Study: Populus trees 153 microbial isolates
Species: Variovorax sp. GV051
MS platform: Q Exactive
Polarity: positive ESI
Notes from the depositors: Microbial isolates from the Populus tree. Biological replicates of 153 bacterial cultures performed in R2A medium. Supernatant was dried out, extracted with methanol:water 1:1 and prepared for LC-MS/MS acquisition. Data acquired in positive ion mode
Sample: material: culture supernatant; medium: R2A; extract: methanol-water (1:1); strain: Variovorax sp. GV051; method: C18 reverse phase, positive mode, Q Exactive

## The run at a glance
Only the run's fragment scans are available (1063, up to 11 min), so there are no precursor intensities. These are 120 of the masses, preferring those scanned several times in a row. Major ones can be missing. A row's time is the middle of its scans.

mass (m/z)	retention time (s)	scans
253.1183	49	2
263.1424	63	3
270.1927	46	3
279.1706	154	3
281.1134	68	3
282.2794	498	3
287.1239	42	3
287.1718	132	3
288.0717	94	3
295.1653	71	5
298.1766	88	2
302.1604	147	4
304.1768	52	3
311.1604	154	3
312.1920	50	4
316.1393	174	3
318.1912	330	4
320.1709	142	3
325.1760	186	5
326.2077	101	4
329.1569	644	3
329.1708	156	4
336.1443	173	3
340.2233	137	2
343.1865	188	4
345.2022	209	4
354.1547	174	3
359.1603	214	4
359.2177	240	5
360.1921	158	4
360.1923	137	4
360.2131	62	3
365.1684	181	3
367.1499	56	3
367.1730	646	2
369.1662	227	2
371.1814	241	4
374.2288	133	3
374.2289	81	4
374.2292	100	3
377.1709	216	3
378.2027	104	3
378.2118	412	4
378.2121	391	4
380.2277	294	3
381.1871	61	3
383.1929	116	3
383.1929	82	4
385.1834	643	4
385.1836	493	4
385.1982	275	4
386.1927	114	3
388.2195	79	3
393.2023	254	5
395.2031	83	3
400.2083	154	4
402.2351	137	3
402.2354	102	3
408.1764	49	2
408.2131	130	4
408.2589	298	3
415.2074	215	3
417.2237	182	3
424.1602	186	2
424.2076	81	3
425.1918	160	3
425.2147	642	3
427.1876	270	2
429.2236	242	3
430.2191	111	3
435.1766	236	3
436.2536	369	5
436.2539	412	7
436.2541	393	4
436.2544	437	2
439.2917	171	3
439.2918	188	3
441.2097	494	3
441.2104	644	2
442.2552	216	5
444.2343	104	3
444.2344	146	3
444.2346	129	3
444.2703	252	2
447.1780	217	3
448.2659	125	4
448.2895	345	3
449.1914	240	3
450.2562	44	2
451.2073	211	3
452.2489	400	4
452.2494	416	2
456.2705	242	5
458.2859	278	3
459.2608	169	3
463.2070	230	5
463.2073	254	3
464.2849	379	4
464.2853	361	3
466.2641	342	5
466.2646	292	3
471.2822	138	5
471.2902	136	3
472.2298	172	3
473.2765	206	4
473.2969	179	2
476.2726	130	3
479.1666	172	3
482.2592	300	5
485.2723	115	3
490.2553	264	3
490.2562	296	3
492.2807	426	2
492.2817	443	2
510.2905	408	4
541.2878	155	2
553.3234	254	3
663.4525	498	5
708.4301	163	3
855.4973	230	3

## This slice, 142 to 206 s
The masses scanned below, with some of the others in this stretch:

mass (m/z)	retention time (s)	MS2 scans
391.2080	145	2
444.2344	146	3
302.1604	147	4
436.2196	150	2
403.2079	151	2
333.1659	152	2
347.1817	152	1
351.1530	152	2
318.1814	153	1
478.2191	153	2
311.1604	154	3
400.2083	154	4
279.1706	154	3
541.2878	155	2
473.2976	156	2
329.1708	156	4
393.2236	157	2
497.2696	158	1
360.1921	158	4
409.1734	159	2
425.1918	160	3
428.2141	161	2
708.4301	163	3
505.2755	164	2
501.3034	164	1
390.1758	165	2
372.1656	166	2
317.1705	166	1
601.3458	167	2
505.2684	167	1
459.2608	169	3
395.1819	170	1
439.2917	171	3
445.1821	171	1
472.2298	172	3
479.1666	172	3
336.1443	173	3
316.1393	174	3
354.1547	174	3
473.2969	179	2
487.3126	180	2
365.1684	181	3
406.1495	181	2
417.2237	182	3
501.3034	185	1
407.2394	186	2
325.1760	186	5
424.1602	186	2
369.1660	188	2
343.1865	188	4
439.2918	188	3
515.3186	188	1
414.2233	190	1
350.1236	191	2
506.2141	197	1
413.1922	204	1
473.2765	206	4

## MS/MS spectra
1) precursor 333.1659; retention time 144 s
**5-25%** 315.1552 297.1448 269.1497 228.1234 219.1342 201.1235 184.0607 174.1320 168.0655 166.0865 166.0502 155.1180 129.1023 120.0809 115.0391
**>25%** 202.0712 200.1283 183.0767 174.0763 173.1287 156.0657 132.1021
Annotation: Likely formula C14H24N2O7 ([M+H]+, ion C14H25N2O7+). Class: Carboxylic acids and derivatives.
Peak assignments:
115.0391 C5H7O3+
132.1021 C6H14NO2+
155.1180 C8H15N2O+
156.0657 C7H10NO3+
166.0502 C8H8NO3+
166.0865 C9H12NO2+
168.0655 C8H10NO3+
173.1287 C8H17N2O2+
174.0763 C7H12NO4+
183.0767 C8H11N2O3+
184.0607 C8H10NO4+
200.1283 C10H18NO3+
201.1235 C9H17N2O3+
202.0712 C8H12NO5+
219.1342 C9H19N2O4+
228.1234 C11H18NO4+
269.1497 C13H21N2O4+
297.1448 C14H21N2O5+
315.1552 C14H23N2O6+

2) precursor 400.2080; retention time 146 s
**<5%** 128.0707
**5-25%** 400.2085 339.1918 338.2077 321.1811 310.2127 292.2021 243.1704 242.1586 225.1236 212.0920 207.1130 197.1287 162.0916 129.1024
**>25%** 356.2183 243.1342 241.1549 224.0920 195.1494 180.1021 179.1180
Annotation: Best formula C18H29N3O7 as [M+H]+; not identified further.
Peak assignments:
128.0707 C6H10NO2+
162.0916 C10H12NO+
179.1180 C10H15N2O+
180.1021 C10H14NO2+
195.1494 C11H19N2O+
197.1287 C10H17N2O2+
207.1130 C11H15N2O2+
212.0920 C10H14NO4+
224.0920 C11H14NO4+
225.1236 C11H17N2O3+
241.1549 C12H21N2O3+
243.1342 C11H19N2O4+
243.1704 C12H23N2O3+
292.2021 C16H26N3O2+
310.2127 C16H28N3O3+
321.1811 C17H25N2O4+
338.2077 C17H28N3O4+
339.1918 C17H27N2O5+
356.2183 C17H30N3O5+
400.2085 C18H30N3O7+ precursor

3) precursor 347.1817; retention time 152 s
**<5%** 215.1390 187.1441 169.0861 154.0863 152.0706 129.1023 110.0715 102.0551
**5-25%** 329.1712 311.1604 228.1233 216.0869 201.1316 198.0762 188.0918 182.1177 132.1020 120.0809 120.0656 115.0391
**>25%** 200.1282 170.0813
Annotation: Likely formula C15H26N2O7 ([M+H]+, ion C15H27N2O7+). Class: Carboxylic acids and derivatives.
Peak assignments:
115.0391 C5H7O3+
132.1020 C6H14NO2+
170.0813 C8H12NO3+
182.1177 C10H16NO2+
188.0918 C8H14NO4+
198.0762 C9H12NO4+
200.1282 C10H18NO3+
216.0869 C9H14NO5+
228.1233 C11H18NO4+
311.1604 C15H23N2O5+
329.1712 C15H25N2O6+

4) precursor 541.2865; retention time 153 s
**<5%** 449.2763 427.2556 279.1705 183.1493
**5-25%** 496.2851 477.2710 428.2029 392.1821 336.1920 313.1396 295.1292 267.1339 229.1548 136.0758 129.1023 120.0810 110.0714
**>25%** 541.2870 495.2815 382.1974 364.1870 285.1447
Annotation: Likely formula C25H40N4O9 ([M+H]+, ion C25H41N4O9+).
Peak assignments:
110.0714 C5H8N3+
136.0758 C8H10NO+
183.1493 C10H19N2O+
229.1548 C11H21N2O3+
267.1339 C13H19N2O4+
279.1705 C15H23N2O3+
285.1447 C13H21N2O5+
295.1292 C14H19N2O5+
313.1396 C14H21N2O6+
336.1920 C17H26N3O4+
364.1870 C18H26N3O5+
382.1974 C18H28N3O6+
392.1821 C19H26N3O6+
427.2556 C20H35N4O6+
428.2029 C19H30N3O8+
477.2710 C24H37N4O6+
495.2815 C24H39N4O7+
541.2870 C25H41N4O9+ precursor

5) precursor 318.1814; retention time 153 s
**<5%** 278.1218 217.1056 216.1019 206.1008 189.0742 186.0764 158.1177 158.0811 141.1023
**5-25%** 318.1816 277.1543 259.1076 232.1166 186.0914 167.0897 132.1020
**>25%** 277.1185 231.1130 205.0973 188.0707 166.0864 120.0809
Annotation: [M+H]+ of C17H23N3O3; probably H-ile-trp-oh, CCC(C)C(N)C(=O)NC(Cc1c[nH]c2ccccc12)C(=O)O or a near isomer. Class: Carboxylic acids and derivatives.
Ranked candidates for C17H23N3O3 [M+H]+:
H-ile-trp-oh, CCC(C)C(N)C(=O)NC(Cc1c[nH]c2ccccc12)C(=O)O 7%
Leu-Trp, CC(C)CC(N)C(=O)NC(Cc1c[nH]c2ccccc12)C(=O)O 3%
something else 90%
Peak assignments:
132.1020 C6H14NO2+
158.1177 C8H16NO2+
166.0864 C9H12NO2+
186.0914 C12H12NO+
188.0707 C11H10NO2+
205.0973 C11H13N2O2+
231.1130 C13H15N2O2+
259.1076 C14H15N2O3+
277.1543 C15H21N2O3+
318.1816 C17H24N3O3+ precursor

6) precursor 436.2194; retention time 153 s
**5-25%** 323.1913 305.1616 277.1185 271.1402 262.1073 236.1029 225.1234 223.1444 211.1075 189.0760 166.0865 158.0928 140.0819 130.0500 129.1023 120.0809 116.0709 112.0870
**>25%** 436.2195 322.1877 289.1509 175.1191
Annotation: Likely formula C20H29N5O6 ([M+H]+, ion C20H30N5O6+).
Peak assignments:
112.0870 C5H10N3+
116.0709 C5H10NO2+
130.0500 C5H8NO3+
140.0819 C6H10N3O+
158.0928 C6H12N3O2+
166.0865 C9H12NO2+
175.1191 C6H15N4O2+
189.0760 C8H13O5+
211.1075 C10H15N2O3+
223.1444 C12H19N2O2+
225.1234 C11H17N2O3+
236.1029 C11H14N3O3+
262.1073 C14H16NO4+
271.1402 C11H19N4O4+
277.1185 C14H17N2O4+
289.1509 C11H21N4O5+
305.1616 C15H21N4O3+
322.1877 C15H24N5O3+
436.2195 C20H30N5O6+ precursor

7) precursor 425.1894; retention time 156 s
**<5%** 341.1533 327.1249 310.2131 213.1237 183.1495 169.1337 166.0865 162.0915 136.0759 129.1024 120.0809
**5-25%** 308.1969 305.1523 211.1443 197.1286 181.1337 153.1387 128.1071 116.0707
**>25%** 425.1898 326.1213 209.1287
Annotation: Likely formula C18H30N2O8 ([M+Na]+, ion C18H30N2NaO8+). Class: Carboxylic acids and derivatives. Another ion of the same compound would help confirm this.
Peak assignments:
116.0707 C5H10NO2+
128.1071 C7H14NO+
136.0759 C8H10NO+
153.1387 C9H17N2+
162.0915 C10H12NO+
166.0865 C9H12NO2+
169.1337 C9H17N2O+
181.1337 C10H17N2O+
183.1495 C10H19N2O+
197.1286 C10H17N2O2+
209.1287 C11H17N2O2+
211.1443 C11H19N2O2+
213.1237 C10H17N2O3+
326.1213 C13H21NNaO7+
425.1898 C18H30N2NaO8+ precursor

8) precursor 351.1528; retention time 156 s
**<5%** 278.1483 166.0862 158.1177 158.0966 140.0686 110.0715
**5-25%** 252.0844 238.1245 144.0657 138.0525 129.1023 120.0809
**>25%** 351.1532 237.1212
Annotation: Likely formula C15H24N2O6 ([M+Na]+, ion C15H24N2NaO6+). Class: Carboxylic acids and derivatives.
Peak assignments:
138.0525 C5H9NNaO2+
144.0657 C6H10NO3+
237.1212 C10H18N2NaO3+
252.0844 C10H15NNaO5+
351.1532 C15H24N2NaO6+ precursor

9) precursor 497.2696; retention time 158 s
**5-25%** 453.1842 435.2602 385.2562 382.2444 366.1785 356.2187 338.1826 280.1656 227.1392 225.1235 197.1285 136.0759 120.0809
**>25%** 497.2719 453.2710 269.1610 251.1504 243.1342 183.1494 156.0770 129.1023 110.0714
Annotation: Likely formula C22H36N6O7 ([M+H]+, ion C22H37N6O7+). A better scan would help confirm this.
Peak assignments:
110.0714 C5H8N3+
136.0759 C8H10NO+
156.0770 C6H10N3O2+
183.1494 C10H19N2O+
197.1285 C10H17N2O2+
225.1235 C11H17N2O3+
227.1392 C11H19N2O3+
243.1342 C11H19N2O4+
251.1504 C12H19N4O2+
269.1610 C12H21N4O3+
280.1656 C14H22N3O3+
338.1826 C15H24N5O4+
356.2187 C17H30N3O5+
366.1785 C16H24N5O5+
382.2444 C18H32N5O4+
385.2562 C17H33N6O4+
497.2719 C22H37N6O7+ precursor

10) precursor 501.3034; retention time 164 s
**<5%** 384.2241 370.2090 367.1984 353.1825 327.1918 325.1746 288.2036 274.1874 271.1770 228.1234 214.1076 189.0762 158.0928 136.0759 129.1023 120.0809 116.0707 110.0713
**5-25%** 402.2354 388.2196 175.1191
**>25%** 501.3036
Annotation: Likely formula C22H40N6O7 ([M+H]+, ion C22H41N6O7+).
Peak assignments:
110.0713 C5H8N3+
116.0707 C5H10NO2+
136.0759 C8H10NO+
158.0928 C6H12N3O2+
175.1191 C6H15N4O2+
189.0762 C8H13O5+
214.1076 C10H16NO4+
228.1234 C11H18NO4+
271.1770 C12H23N4O3+
274.1874 C11H24N5O3+
288.2036 C12H26N5O3+
327.1918 C16H27N2O5+
353.1825 C16H25N4O5+
367.1984 C17H27N4O5+
370.2090 C16H28N5O5+
384.2241 C17H30N5O5+
388.2196 C16H30N5O6+
402.2354 C17H32N5O6+
501.3036 C22H41N6O7+ precursor

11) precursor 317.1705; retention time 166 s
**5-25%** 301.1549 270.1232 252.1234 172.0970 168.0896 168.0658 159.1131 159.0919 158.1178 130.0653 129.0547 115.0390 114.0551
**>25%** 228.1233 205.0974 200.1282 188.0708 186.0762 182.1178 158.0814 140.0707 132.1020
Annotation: Likely formula C14H24N2O6 ([M+H]+, ion C14H25N2O6+). Class: Carboxylic acids and derivatives.
Peak assignments:
114.0551 C5H8NO2+
115.0390 C5H7O3+
129.0547 C6H9O3+
130.0653 C9H8N+
132.1020 C6H14NO2+
140.0707 C7H10NO2+
158.0814 C7H12NO3+
158.1178 C8H16NO2+
159.0919 C10H11N2+
159.1131 C7H15N2O2+
168.0658 C8H10NO3+
172.0970 C8H14NO3+
182.1178 C10H16NO2+
186.0762 C8H12NO4+
188.0708 C11H10NO2+
200.1282 C10H18NO3+
205.0974 C11H13N2O2+
228.1233 C11H18NO4+
252.1234 C13H18NO4+

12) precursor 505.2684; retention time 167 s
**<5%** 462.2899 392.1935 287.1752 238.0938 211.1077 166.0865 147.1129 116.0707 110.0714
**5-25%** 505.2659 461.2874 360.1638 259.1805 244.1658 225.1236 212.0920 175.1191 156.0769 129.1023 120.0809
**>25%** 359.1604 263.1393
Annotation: By mass alone: 156.0769 C6H10N3O2+.

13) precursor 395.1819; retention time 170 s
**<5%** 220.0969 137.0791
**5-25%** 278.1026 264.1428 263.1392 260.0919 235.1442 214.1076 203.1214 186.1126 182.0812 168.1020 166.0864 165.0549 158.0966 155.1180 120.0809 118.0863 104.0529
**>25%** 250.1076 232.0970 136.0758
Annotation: Likely formula C19H26N2O7 ([M+H]+, ion C19H27N2O7+). Class: Carboxylic acids and derivatives.
Peak assignments:
118.0863 C5H12NO2+
136.0758 C8H10NO+
155.1180 C8H15N2O+
158.0966 C11H12N+
165.0549 C9H9O3+
166.0864 C9H12NO2+
168.1020 C9H14NO2+
182.0812 C9H12NO3+
186.1126 C9H16NO3+
214.1076 C10H16NO4+
232.0970 C13H14NO3+
235.1442 C13H19N2O2+
250.1076 C13H16NO4+
260.0919 C14H14NO4+
263.1392 C14H19N2O3+
278.1026 C14H16NO5+

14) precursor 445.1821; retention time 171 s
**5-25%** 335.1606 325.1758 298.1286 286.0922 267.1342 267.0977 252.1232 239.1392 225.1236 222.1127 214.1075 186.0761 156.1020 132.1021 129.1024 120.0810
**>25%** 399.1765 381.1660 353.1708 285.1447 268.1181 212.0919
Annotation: Likely formula C19H28N2O10 ([M+H]+, ion C19H29N2O10+). Class: Carboxylic acids and derivatives.
Peak assignments:
132.1021 C6H14NO2+
156.1020 C8H14NO2+
186.0761 C8H12NO4+
212.0919 C10H14NO4+
214.1075 C10H16NO4+
222.1127 C12H16NO3+
225.1236 C11H17N2O3+
239.1392 C12H19N2O3+
252.1232 C13H18NO4+
267.0977 C12H15N2O5+
267.1342 C13H19N2O4+
268.1181 C13H18NO5+
285.1447 C13H21N2O5+
286.0922 C12H16NO7+
298.1286 C14H20NO6+
325.1758 C16H25N2O5+
335.1606 C17H23N2O5+
353.1708 C17H25N2O6+
381.1660 C18H25N2O7+
399.1765 C18H27N2O8+

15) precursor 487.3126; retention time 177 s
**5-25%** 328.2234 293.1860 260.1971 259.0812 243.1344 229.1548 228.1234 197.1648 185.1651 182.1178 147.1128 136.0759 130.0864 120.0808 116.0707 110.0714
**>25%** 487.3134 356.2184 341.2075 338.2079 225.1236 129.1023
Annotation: Likely formula C23H42N4O7 ([M+H]+, ion C23H43N4O7+).
Peak assignments:
110.0714 C5H8N3+
116.0707 C5H10NO2+
130.0864 C6H12NO2+
136.0759 C8H10NO+
147.1128 C6H15N2O2+
182.1178 C10H16NO2+
185.1651 C10H21N2O+
197.1648 C11H21N2O+
225.1236 C11H17N2O3+
228.1234 C11H18NO4+
229.1548 C11H21N2O3+
243.1344 C11H19N2O4+
259.0812 C11H15O7+
260.1971 C12H26N3O3+
293.1860 C16H25N2O3+
328.2234 C16H30N3O4+
338.2079 C17H28N3O4+
341.2075 C17H29N2O5+
356.2184 C17H30N3O5+
487.3134 C23H43N4O7+ precursor

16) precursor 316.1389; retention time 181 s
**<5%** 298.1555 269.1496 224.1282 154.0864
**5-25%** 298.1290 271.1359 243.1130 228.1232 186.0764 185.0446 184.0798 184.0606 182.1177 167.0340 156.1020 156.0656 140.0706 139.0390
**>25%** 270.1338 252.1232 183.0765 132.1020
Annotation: Likely formula C14H21NO7 ([M+H]+, ion C14H22NO7+). Class: Carboxylic acids and derivatives.
Peak assignments:
132.1020 C6H14NO2+
139.0390 C7H7O3+
140.0706 C7H10NO2+
154.0864 C8H12NO2+
156.0656 C7H10NO3+
156.1020 C8H14NO2+
167.0340 C8H7O4+
182.1177 C10H16NO2+
184.0606 C8H10NO4+
185.0446 C8H9O5+
186.0764 C8H12NO4+
224.1282 C12H18NO3+
228.1232 C11H18NO4+
252.1232 C13H18NO4+
270.1338 C13H20NO5+
298.1290 C14H20NO6+

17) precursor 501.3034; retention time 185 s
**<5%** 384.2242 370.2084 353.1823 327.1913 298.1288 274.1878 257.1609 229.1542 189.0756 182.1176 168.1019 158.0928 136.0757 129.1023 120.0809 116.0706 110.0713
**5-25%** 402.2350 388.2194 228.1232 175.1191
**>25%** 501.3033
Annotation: Likely formula C22H40N6O7 ([M+H]+, ion C22H41N6O7+).
Peak assignments:
110.0713 C5H8N3+
116.0706 C5H10NO2+
136.0757 C8H10NO+
158.0928 C6H12N3O2+
168.1019 C9H14NO2+
175.1191 C6H15N4O2+
182.1176 C10H16NO2+
189.0756 C8H13O5+
228.1232 C11H18NO4+
229.1542 C11H21N2O3+
257.1609 C11H21N4O3+
274.1878 C11H24N5O3+
298.1288 C14H20NO6+
327.1913 C16H27N2O5+
353.1823 C16H25N4O5+
370.2084 C16H28N5O5+
384.2242 C17H30N5O5+
388.2194 C16H30N5O6+
402.2350 C17H32N5O6+
501.3033 C22H41N6O7+ precursor

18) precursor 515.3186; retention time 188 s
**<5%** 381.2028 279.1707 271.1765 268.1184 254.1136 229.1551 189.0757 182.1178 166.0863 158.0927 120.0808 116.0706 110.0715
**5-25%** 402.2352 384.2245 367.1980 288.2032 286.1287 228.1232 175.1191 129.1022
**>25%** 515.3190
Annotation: Likely formula C23H42N6O7 ([M+H]+, ion C23H43N6O7+). Class: Polypeptides.
Peak assignments:
110.0715 C5H8N3+
116.0706 C5H10NO2+
158.0927 C6H12N3O2+
166.0863 C9H12NO2+
175.1191 C6H15N4O2+
182.1178 C10H16NO2+
189.0757 C8H13O5+
228.1232 C11H18NO4+
229.1551 C11H21N2O3+
254.1136 C11H16N3O4+
268.1184 C13H18NO5+
271.1765 C12H23N4O3+
279.1707 C15H23N2O3+
286.1287 C13H20NO6+
288.2032 C12H26N5O3+
367.1980 C17H27N4O5+
381.2028 C19H29N2O6+
384.2245 C17H30N5O5+
402.2352 C17H32N5O6+
515.3190 C23H43N6O7+ precursor

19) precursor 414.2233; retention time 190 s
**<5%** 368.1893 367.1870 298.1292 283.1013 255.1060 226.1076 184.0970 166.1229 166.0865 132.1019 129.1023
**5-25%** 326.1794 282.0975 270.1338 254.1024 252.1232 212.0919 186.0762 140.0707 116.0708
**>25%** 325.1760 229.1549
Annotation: Likely formula C19H31N3O7 ([M+H]+, ion C19H32N3O7+).
Peak assignments:
116.0708 C5H10NO2+
132.1019 C6H14NO2+
140.0707 C7H10NO2+
186.0762 C8H12NO4+
212.0919 C10H14NO4+
229.1549 C11H21N2O3+
252.1232 C13H18NO4+
254.1024 C12H16NO5+
270.1338 C13H20NO5+
282.0975 C13H16NO6+
325.1760 C16H25N2O5+
367.1870 C18H27N2O6+

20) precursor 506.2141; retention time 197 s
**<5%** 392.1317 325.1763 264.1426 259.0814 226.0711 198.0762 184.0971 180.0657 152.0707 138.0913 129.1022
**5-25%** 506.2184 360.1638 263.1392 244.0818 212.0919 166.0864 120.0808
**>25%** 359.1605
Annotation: Likely formula C24H31N3O9 ([M+H]+, ion C24H32N3O9+).
Peak assignments:
166.0864 C9H12NO2+
180.0657 C9H10NO3+
212.0919 C10H14NO4+
244.0818 C10H14NO6+
263.1392 C14H19N2O3+
359.1605 C19H23N2O5+
506.2184 C24H32N3O9+ precursor

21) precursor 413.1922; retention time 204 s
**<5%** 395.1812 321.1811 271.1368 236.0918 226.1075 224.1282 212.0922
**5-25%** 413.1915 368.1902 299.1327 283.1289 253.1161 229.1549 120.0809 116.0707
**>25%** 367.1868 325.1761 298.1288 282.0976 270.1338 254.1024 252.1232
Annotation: Likely formula C19H28N2O8 ([M+H]+, ion C19H29N2O8+). Class: Carboxylic acids and derivatives.
Peak assignments:
116.0707 C5H10NO2+
212.0922 C10H14NO4+
226.1075 C11H16NO4+
229.1549 C11H21N2O3+
236.0918 C12H14NO4+
252.1232 C13H18NO4+
254.1024 C12H16NO5+
270.1338 C13H20NO5+
282.0976 C13H16NO6+
283.1289 C13H19N2O5+
298.1288 C14H20NO6+
325.1761 C16H25N2O5+
367.1868 C18H27N2O6+
395.1812 C19H27N2O7+
413.1915 C19H29N2O8+ precursor

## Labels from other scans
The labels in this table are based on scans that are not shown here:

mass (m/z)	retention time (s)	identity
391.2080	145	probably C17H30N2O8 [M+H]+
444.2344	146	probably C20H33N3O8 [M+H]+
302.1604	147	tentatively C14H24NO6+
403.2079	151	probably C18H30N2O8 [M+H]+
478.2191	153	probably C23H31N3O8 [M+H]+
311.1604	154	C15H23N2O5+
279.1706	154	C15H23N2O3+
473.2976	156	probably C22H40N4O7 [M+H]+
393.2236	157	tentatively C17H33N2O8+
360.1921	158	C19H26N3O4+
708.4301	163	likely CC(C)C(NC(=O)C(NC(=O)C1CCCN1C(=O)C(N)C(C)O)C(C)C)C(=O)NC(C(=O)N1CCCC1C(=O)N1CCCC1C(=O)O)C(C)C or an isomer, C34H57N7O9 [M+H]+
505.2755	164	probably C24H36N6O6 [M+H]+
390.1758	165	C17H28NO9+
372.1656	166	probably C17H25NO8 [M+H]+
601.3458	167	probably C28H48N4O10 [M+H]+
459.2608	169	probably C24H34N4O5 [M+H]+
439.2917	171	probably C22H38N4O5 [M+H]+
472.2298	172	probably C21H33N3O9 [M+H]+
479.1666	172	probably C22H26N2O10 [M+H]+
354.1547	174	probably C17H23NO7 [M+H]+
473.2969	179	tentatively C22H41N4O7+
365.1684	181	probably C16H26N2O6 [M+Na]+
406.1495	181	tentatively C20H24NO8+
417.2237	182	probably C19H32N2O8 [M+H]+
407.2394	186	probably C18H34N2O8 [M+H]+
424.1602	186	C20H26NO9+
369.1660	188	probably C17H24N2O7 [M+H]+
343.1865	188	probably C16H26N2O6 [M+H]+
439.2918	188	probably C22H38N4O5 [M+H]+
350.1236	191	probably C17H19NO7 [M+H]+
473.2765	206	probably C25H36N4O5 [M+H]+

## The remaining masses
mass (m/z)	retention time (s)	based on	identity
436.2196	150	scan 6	probably C20H29N5O6 [M+H]+
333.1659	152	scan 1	probably C14H24N2O7 [M+H]+
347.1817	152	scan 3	probably C15H26N2O7 [M+H]+
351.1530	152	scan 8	probably C15H24N2O6 [M+Na]+
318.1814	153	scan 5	likely H-ile-trp-oh or an isomer, C17H23N3O3 [M+H]+
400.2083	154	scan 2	probably C18H29N3O7 [M+H]+
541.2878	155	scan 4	probably C25H40N4O9 [M+H]+
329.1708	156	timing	probably [M+H]+ of the molecule that gives 351.1530 (C15H24N2O6)
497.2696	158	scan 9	probably C22H36N6O7 [M+H]+
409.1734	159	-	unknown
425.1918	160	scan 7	probably C18H30N2O8 [M+Na]+
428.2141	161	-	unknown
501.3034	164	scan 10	probably C22H40N6O7 [M+H]+
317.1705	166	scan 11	probably C14H24N2O6 [M+H]+
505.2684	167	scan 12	unknown
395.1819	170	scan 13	probably C19H26N2O7 [M+H]+
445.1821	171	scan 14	probably C19H28N2O10 [M+H]+
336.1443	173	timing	probably [M+H-H2O]+ of the molecule that gives 354.1547 (C17H23NO7)
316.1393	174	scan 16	probably C14H21NO7 [M+H]+
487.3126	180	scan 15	probably C23H42N4O7 [M+H]+
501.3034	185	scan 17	probably C22H40N6O7 [M+H]+
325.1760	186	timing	probably [M+H-H2O]+ of the molecule that gives 343.1865 (C16H26N2O6)
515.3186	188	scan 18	probably C23H42N6O7 [M+H]+
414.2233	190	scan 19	probably C19H31N3O7 [M+H]+
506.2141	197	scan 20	probably C24H31N3O9 [M+H]+
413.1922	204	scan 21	probably C19H28N2O8 [M+H]+

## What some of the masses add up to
- At 152 s, 2 masses probably come from one molecule, C15H24N2O6: 351.1530 [M+Na]+ and 329.1708 [M+H]+.
- At 174 s, 2 masses probably come from one molecule, C17H23NO7: 354.1547 [M+H]+ and 336.1443 [M+H-H2O]+.
- At 188 s, 2 masses probably come from one molecule, C16H26N2O6: 343.1865 [M+H]+ and 325.1760 [M+H-H2O]+.